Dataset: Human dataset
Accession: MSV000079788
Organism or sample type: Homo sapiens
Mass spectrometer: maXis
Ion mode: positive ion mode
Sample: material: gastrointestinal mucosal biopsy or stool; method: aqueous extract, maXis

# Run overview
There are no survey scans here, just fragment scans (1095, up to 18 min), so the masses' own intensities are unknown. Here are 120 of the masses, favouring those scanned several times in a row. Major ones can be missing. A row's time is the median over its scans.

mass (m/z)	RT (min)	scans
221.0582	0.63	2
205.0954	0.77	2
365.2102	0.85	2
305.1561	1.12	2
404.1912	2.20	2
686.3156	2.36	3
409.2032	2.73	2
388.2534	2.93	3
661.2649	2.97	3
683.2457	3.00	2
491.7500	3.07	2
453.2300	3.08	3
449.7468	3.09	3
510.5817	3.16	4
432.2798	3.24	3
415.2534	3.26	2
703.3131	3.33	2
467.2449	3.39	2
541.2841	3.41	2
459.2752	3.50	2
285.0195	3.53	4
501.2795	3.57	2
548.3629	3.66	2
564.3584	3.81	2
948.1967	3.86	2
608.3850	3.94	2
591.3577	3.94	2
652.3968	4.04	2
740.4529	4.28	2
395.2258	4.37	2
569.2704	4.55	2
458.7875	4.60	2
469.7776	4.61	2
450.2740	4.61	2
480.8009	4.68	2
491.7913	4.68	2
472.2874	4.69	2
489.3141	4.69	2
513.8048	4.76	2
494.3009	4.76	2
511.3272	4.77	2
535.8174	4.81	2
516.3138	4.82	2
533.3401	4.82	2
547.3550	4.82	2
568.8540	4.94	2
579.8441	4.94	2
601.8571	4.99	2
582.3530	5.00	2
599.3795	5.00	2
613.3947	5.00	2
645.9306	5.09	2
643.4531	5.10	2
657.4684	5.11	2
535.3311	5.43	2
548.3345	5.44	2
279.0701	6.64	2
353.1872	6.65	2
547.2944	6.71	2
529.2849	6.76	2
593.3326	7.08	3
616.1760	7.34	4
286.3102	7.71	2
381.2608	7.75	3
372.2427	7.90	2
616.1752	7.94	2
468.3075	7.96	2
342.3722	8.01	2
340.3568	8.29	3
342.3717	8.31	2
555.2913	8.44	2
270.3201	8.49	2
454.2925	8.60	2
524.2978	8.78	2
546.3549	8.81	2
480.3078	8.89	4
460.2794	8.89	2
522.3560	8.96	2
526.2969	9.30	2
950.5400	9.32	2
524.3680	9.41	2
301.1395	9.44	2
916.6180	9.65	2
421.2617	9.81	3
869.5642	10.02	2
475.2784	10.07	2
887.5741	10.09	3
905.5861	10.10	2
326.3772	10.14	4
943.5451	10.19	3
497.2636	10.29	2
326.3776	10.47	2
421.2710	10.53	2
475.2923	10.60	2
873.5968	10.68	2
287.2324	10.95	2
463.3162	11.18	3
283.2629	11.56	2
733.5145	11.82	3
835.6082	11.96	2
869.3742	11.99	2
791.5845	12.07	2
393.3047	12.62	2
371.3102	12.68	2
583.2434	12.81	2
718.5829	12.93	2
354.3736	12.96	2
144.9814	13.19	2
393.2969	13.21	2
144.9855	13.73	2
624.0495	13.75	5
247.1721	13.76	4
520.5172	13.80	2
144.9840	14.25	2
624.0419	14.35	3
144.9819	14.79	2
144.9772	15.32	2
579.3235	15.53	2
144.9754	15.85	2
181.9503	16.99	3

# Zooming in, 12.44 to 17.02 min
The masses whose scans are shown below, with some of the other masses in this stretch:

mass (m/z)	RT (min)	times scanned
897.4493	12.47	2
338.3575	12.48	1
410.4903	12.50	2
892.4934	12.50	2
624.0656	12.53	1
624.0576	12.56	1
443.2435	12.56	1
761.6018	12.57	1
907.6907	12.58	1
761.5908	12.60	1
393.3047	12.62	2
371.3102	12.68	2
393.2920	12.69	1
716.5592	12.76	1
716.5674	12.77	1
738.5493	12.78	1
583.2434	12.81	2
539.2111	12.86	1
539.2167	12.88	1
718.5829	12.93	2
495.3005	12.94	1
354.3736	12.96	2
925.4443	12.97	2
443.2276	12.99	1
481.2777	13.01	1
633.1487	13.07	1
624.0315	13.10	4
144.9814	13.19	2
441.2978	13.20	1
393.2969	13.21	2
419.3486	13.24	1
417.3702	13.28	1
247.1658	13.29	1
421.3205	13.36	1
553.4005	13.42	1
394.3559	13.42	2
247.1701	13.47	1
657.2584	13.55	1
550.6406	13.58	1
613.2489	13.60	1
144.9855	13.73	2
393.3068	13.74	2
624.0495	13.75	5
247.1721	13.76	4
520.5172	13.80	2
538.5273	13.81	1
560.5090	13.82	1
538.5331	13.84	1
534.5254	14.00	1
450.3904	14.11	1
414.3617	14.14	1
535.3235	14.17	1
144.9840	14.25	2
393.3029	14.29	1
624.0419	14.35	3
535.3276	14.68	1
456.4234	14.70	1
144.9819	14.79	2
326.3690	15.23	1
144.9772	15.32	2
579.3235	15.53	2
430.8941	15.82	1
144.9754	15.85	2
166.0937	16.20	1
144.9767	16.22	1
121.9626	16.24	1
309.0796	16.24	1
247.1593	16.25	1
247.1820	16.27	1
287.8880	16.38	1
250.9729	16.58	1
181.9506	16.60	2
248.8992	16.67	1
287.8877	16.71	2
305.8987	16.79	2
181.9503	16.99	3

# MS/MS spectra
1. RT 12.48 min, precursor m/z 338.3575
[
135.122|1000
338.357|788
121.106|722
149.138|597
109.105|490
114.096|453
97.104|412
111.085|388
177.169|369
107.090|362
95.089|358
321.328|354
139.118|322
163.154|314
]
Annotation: Unknown.

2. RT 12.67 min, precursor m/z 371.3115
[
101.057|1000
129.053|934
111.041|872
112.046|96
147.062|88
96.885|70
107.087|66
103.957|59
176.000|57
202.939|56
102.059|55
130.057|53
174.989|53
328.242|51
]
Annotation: Best ion formula, uncertain: C22H43O4+. This scan alone may not settle the call. Much of the strong signal is not assigned to this ion.

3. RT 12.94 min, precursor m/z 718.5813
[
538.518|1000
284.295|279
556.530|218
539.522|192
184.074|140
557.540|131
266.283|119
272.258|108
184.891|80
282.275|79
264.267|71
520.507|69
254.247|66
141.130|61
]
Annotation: Likely formula C40H79NO9 ([M+H]+, ion C40H80NO9+). Estimated probability 0.93. Likely class: Sphingolipids.
Peaks:
  254.247 C16H32NO+
  264.267 C18H34N+
  266.283 C18H36N+
  272.258 C16H34NO2+
  284.295 C18H38NO+
  520.507 C34H66NO2+
  538.518 C34H68NO3+
  556.530 C34H70NO4+

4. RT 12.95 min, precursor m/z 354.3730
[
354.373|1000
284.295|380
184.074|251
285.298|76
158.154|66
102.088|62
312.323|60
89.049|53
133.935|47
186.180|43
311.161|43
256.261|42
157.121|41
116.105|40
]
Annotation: Tentative formulas, best first: C23H48NO+ 0.61. The first would be C23H47NO as [M+H]+. If C23H48NO+: assigned product ions: 312.323 C20H42NO+, 284.295 C18H38NO+, 256.261 C16H34NO+, 158.154 C9H20NO+, 116.105 C6H14NO+.

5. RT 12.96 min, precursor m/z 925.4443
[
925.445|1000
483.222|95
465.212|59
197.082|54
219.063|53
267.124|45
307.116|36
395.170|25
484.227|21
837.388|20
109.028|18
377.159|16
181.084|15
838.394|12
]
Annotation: Likely formula C44H70O19 ([M+Na]+, ion C44H70NaO19+). Estimated probability 0.83.
Peaks:
  109.028 C6H5O2+
  267.124 C14H19O5+
  925.445 C44H70NaO19+ precursor
Candidates for C44H70O19 [M+Na]+, with the chance of each:
  CC(C)C(=O)OCC1OC(OC2(COC(=O)C(C)C)OC(COC(=O)C(C)C)C(OC(=O)C(C)C)C2OC(=O)C(C)C)C(OC(=O)C(C)C)C(OC(=O)C(C)C)C1OC(=O)C(C)C (0.24)
  CCCC(=O)OCC1OC(OC2C(COC(=O)CCC)OC(COC(=O)CCC)(OC(=O)CCC)C2OC(=O)CCC)C(OC(=O)CCC)C(OC(=O)CCC)C1OC(=O)CCC (0.11)
  CC(C)C(=O)OCC1OC(OC2C(COC(=O)C(C)C)OC(OC(=O)C(C)C)C(OC(=O)C(C)C)C2OC(=O)C(C)C)C(OC(=O)C(C)C)C(OC(=O)C(C)C)C1OC(=O)C(C)C (0.08)
  CC(C)C(=O)OCC1OC(OC2OC(COC(=O)C(C)C)C(OC(=O)C(C)C)C(OC(=O)C(C)C)C2OC(=O)C(C)C)C(OC(=O)C(C)C)C(OC(=O)C(C)C)C1OC(=O)C(C)C (0.07)
  CCCC(=O)OCC1OC(OC2(COC(=O)CCC)OC(COC(=O)CCC)C(OC(=O)CCC)C2OC(=O)CCC)C(OC(=O)CCC)C(OC(=O)CCC)C1OC(=O)CCC (0.07)
  none of these (0.43)

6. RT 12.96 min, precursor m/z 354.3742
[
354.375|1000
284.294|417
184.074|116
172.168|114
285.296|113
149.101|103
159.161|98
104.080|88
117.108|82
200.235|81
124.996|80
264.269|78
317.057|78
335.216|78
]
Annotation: Ion formula C23H48NO+; adduct and structure open. This scan alone may not settle the call.

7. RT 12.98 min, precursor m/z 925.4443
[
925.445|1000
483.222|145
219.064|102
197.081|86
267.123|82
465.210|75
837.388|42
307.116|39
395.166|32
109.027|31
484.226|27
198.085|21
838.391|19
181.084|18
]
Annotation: Likely formula C44H70O19 ([M+Na]+, ion C44H70NaO19+). Estimated probability 0.83.
Peaks:
  109.027 C6H5O2+
  197.081 C10H13O4+
  267.123 C14H19O5+
  925.445 C44H70NaO19+ precursor
Candidates for C44H70O19 [M+Na]+, with the chance of each:
  CC(C)C(=O)OCC1OC(OC2(COC(=O)C(C)C)OC(COC(=O)C(C)C)C(OC(=O)C(C)C)C2OC(=O)C(C)C)C(OC(=O)C(C)C)C(OC(=O)C(C)C)C1OC(=O)C(C)C (0.24)
  CCCC(=O)OCC1OC(OC2C(COC(=O)CCC)OC(COC(=O)CCC)(OC(=O)CCC)C2OC(=O)CCC)C(OC(=O)CCC)C(OC(=O)CCC)C1OC(=O)CCC (0.11)
  CC(C)C(=O)OCC1OC(OC2C(COC(=O)C(C)C)OC(OC(=O)C(C)C)C(OC(=O)C(C)C)C2OC(=O)C(C)C)C(OC(=O)C(C)C)C(OC(=O)C(C)C)C1OC(=O)C(C)C (0.08)
  CC(C)C(=O)OCC1OC(OC2OC(COC(=O)C(C)C)C(OC(=O)C(C)C)C(OC(=O)C(C)C)C2OC(=O)C(C)C)C(OC(=O)C(C)C)C(OC(=O)C(C)C)C1OC(=O)C(C)C (0.07)
  CCCC(=O)OCC1OC(OC2(COC(=O)CCC)OC(COC(=O)CCC)C(OC(=O)CCC)C2OC(=O)CCC)C(OC(=O)CCC)C(OC(=O)CCC)C1OC(=O)CCC (0.07)
  none of these (0.43)

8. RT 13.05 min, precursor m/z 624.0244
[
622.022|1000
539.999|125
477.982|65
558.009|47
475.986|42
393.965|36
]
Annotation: Likely inorganic or metal-containing ion. Estimated probability 0.80.

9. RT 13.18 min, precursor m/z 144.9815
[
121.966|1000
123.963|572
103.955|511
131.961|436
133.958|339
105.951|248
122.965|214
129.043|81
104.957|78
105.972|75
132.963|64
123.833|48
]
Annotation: Likely inorganic or metal-containing ion. Estimated probability 0.80.

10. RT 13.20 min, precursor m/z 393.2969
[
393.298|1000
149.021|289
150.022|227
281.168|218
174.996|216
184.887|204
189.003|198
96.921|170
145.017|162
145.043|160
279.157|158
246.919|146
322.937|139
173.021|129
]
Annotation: Best ion formula, uncertain: C22H42NaO4+. This spectrum alone may not be enough to confirm it. Much of the strong signal is not assigned to this ion.

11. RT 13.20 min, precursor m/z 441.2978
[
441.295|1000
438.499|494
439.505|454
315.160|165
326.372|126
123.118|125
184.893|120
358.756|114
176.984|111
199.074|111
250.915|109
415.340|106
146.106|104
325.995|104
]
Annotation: Best ion formula, uncertain: C26H42NaO4+. This ion alone may not settle the call. Much of the strong signal is not assigned to this ion.

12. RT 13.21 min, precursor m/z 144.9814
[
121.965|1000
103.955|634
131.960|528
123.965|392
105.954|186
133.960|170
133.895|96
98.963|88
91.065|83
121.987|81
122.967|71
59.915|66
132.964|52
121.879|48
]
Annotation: Likely inorganic or metal-containing ion. Estimated probability 0.80.

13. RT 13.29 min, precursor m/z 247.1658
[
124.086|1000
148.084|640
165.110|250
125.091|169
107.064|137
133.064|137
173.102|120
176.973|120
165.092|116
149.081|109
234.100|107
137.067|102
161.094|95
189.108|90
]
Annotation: Best ion formula, uncertain: C12H19N6+. This scan alone may not settle the call. Much of the strong signal is not assigned to this ion.

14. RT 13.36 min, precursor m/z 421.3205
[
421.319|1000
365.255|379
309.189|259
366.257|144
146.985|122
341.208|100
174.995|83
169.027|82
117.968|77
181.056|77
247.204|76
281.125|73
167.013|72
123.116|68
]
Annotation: By mass alone: 123.116 C9H15+.

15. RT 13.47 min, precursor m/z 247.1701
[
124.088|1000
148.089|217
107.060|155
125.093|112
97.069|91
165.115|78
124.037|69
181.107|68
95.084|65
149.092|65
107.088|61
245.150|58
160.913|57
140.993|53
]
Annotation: Ion formula C16H23O2+; adduct and structure open. This scan alone may not settle the call. Estimated probability 0.93.
Peaks:
  95.084 C7H11+

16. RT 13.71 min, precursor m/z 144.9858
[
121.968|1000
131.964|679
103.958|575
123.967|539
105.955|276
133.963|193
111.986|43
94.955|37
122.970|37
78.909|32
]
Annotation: Likely inorganic or metal-containing ion. Estimated probability 0.80.

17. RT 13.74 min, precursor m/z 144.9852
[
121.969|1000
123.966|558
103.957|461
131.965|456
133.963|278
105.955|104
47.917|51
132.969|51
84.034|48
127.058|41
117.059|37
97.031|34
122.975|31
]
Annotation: Likely inorganic or metal-containing ion. Estimated probability 0.80.

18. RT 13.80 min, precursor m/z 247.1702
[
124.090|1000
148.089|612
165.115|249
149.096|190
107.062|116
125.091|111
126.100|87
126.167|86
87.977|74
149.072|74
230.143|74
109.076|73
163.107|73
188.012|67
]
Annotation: Best ion formula, uncertain: C16H23O2+. This scan alone may not settle the call.

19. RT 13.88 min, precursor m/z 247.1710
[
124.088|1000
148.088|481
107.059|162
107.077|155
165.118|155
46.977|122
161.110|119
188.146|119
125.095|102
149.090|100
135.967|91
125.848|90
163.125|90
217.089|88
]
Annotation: Best ion formula, uncertain: C16H23O2+. This scan alone may not settle the call. Estimated probability 0.89.
Peaks:
  125.095 C8H13O+

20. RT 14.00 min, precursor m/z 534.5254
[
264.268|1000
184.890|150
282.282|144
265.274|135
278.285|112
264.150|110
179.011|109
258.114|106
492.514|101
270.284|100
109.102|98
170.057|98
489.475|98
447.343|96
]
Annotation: Level 3: Cer 18:1;O2/17:0 | C35H69NO3 | [M+H-H2O]+.
Peaks:
  109.102 C8H13+
  264.268 C18H34N+
  278.285 C19H36N+
  492.514 C33H66NO+ (loss of C2H2O)

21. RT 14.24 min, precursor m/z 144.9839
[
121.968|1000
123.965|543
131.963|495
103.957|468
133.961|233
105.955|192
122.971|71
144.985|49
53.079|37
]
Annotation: Likely inorganic or metal-containing ion. Estimated probability 0.80.

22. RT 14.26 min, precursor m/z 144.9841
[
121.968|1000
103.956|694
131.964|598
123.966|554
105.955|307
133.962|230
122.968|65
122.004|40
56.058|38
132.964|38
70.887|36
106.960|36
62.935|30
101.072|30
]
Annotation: Likely inorganic or metal-containing ion. Estimated probability 0.80.

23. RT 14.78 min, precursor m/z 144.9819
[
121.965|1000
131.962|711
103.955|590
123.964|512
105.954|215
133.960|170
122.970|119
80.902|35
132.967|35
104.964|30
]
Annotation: Likely inorganic or metal-containing ion. Estimated probability 0.80.

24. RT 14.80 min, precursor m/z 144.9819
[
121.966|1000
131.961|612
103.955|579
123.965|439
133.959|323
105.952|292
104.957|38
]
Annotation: Likely inorganic or metal-containing ion. Estimated probability 0.80.

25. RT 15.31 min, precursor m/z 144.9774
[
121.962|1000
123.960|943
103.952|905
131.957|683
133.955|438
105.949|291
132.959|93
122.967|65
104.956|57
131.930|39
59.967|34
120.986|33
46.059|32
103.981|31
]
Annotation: Likely inorganic or metal-containing ion. Estimated probability 0.80.

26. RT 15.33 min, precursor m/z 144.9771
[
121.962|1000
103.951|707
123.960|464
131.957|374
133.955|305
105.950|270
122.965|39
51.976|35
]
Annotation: Likely inorganic or metal-containing ion. Estimated probability 0.80.

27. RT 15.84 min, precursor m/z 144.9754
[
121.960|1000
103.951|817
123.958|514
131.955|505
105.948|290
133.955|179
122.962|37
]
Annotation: Likely inorganic or metal-containing ion. Estimated probability 0.80.

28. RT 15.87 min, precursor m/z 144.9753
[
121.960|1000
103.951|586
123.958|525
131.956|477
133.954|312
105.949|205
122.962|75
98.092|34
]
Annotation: Likely inorganic or metal-containing ion. Estimated probability 0.80.

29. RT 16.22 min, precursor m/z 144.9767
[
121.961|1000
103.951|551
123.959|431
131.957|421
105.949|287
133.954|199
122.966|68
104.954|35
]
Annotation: Likely inorganic or metal-containing ion. Estimated probability 0.80.

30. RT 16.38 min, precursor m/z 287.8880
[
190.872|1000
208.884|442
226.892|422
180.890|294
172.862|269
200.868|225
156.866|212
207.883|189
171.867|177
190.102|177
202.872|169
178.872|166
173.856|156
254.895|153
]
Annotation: Likely inorganic or metal-containing ion. This scan alone may not settle the call. Estimated probability 0.78.

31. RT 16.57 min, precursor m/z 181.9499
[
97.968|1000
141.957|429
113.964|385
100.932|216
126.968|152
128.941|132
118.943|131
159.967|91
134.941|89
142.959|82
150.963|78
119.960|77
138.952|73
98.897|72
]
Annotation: Likely inorganic or metal-containing ion. Estimated probability 0.80.

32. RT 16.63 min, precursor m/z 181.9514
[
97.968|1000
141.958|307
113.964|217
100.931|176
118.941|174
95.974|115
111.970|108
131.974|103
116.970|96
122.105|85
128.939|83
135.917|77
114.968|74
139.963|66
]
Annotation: Likely inorganic or metal-containing ion. Estimated probability 0.80.

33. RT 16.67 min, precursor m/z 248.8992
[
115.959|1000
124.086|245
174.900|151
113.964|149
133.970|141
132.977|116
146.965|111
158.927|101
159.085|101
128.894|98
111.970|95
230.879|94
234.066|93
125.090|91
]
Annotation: Neutral losses: C2H2O3 to 174.900.

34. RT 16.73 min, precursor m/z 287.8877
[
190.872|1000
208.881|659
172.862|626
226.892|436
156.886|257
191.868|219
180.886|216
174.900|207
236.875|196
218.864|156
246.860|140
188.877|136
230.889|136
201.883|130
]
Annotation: Likely inorganic or metal-containing ion. This scan alone may not settle the call. Estimated probability 0.75.

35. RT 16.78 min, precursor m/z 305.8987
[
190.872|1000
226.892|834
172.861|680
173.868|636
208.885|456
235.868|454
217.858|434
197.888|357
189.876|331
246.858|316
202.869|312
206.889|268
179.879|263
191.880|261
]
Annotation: Likely inorganic or metal-containing ion. Estimated probability 0.80.

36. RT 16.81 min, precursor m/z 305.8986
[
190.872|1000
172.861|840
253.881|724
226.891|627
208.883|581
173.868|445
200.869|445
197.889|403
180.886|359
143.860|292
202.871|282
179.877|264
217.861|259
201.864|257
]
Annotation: Likely inorganic or metal-containing ion. Estimated probability 0.80.

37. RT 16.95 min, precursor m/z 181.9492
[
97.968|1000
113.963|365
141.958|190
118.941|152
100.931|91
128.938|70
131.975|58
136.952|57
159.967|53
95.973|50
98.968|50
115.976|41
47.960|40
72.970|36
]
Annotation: Likely inorganic or metal-containing ion. Estimated probability 0.80.

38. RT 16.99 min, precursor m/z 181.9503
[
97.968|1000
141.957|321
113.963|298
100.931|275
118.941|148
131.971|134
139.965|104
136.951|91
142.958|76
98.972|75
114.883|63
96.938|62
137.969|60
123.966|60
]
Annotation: Likely inorganic or metal-containing ion. Estimated probability 0.80.

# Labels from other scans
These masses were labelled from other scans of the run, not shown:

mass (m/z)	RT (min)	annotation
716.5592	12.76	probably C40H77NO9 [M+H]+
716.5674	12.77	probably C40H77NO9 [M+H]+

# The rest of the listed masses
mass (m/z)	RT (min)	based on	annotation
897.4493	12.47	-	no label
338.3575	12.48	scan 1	no label
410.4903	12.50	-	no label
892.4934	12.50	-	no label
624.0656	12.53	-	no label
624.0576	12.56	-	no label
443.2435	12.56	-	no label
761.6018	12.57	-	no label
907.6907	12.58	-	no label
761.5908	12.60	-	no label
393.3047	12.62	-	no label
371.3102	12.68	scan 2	tentatively C22H43O4+ (the spectrum may be mixed)
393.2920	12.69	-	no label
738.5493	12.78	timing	probably [M+Na]+ of the molecule that gives 716.5674 (C40H77NO9)
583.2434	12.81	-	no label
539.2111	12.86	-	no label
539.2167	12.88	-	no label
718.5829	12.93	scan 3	probably C40H79NO9 [M+H]+
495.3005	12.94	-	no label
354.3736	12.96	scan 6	probably C23H48NO+
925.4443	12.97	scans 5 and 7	probably C44H70O19 [M+Na]+
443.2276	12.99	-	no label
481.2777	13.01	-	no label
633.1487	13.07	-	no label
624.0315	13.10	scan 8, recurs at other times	probably an inorganic or metal-containing ion (perhaps background, or a peak's tail)
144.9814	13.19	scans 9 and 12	probably an inorganic or metal-containing ion
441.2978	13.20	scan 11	tentatively C26H42NaO4+ (the spectrum may be mixed)
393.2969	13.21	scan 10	tentatively C22H42NaO4+ (the spectrum may be mixed)
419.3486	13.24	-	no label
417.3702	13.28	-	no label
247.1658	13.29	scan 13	tentatively C12H19N6+ (the spectrum may be mixed)
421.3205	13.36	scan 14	no label
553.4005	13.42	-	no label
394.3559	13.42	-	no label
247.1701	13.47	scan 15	probably C16H23O2+
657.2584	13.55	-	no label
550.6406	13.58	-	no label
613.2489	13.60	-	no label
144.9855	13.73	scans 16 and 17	probably an inorganic or metal-containing ion
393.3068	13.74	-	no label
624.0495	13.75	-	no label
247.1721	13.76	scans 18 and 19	tentatively C16H23O2+
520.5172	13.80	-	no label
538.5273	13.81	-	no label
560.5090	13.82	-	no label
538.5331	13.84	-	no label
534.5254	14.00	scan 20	Cer 18:1;O2/17:0, C35H69NO3 [M+H-H2O]+
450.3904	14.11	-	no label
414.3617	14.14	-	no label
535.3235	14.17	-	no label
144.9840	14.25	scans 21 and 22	probably an inorganic or metal-containing ion
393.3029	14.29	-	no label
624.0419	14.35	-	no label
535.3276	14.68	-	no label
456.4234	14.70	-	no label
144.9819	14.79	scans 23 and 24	probably an inorganic or metal-containing ion
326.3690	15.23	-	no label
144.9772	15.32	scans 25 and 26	probably an inorganic or metal-containing ion
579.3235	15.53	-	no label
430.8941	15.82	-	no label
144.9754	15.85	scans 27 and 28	probably an inorganic or metal-containing ion
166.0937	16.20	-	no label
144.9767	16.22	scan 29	probably an inorganic or metal-containing ion
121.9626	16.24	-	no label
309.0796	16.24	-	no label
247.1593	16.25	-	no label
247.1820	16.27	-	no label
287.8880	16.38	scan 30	probably an inorganic or metal-containing ion
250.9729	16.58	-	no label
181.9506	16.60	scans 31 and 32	probably an inorganic or metal-containing ion
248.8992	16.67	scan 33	no label
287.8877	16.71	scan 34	probably an inorganic or metal-containing ion
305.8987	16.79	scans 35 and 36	probably an inorganic or metal-containing ion
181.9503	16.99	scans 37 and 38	probably an inorganic or metal-containing ion

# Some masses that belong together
- At 12.77 min, 2 masses probably come from one molecule, C40H77NO9: 716.5674 [M+H]+ and 738.5493 [M+Na]+.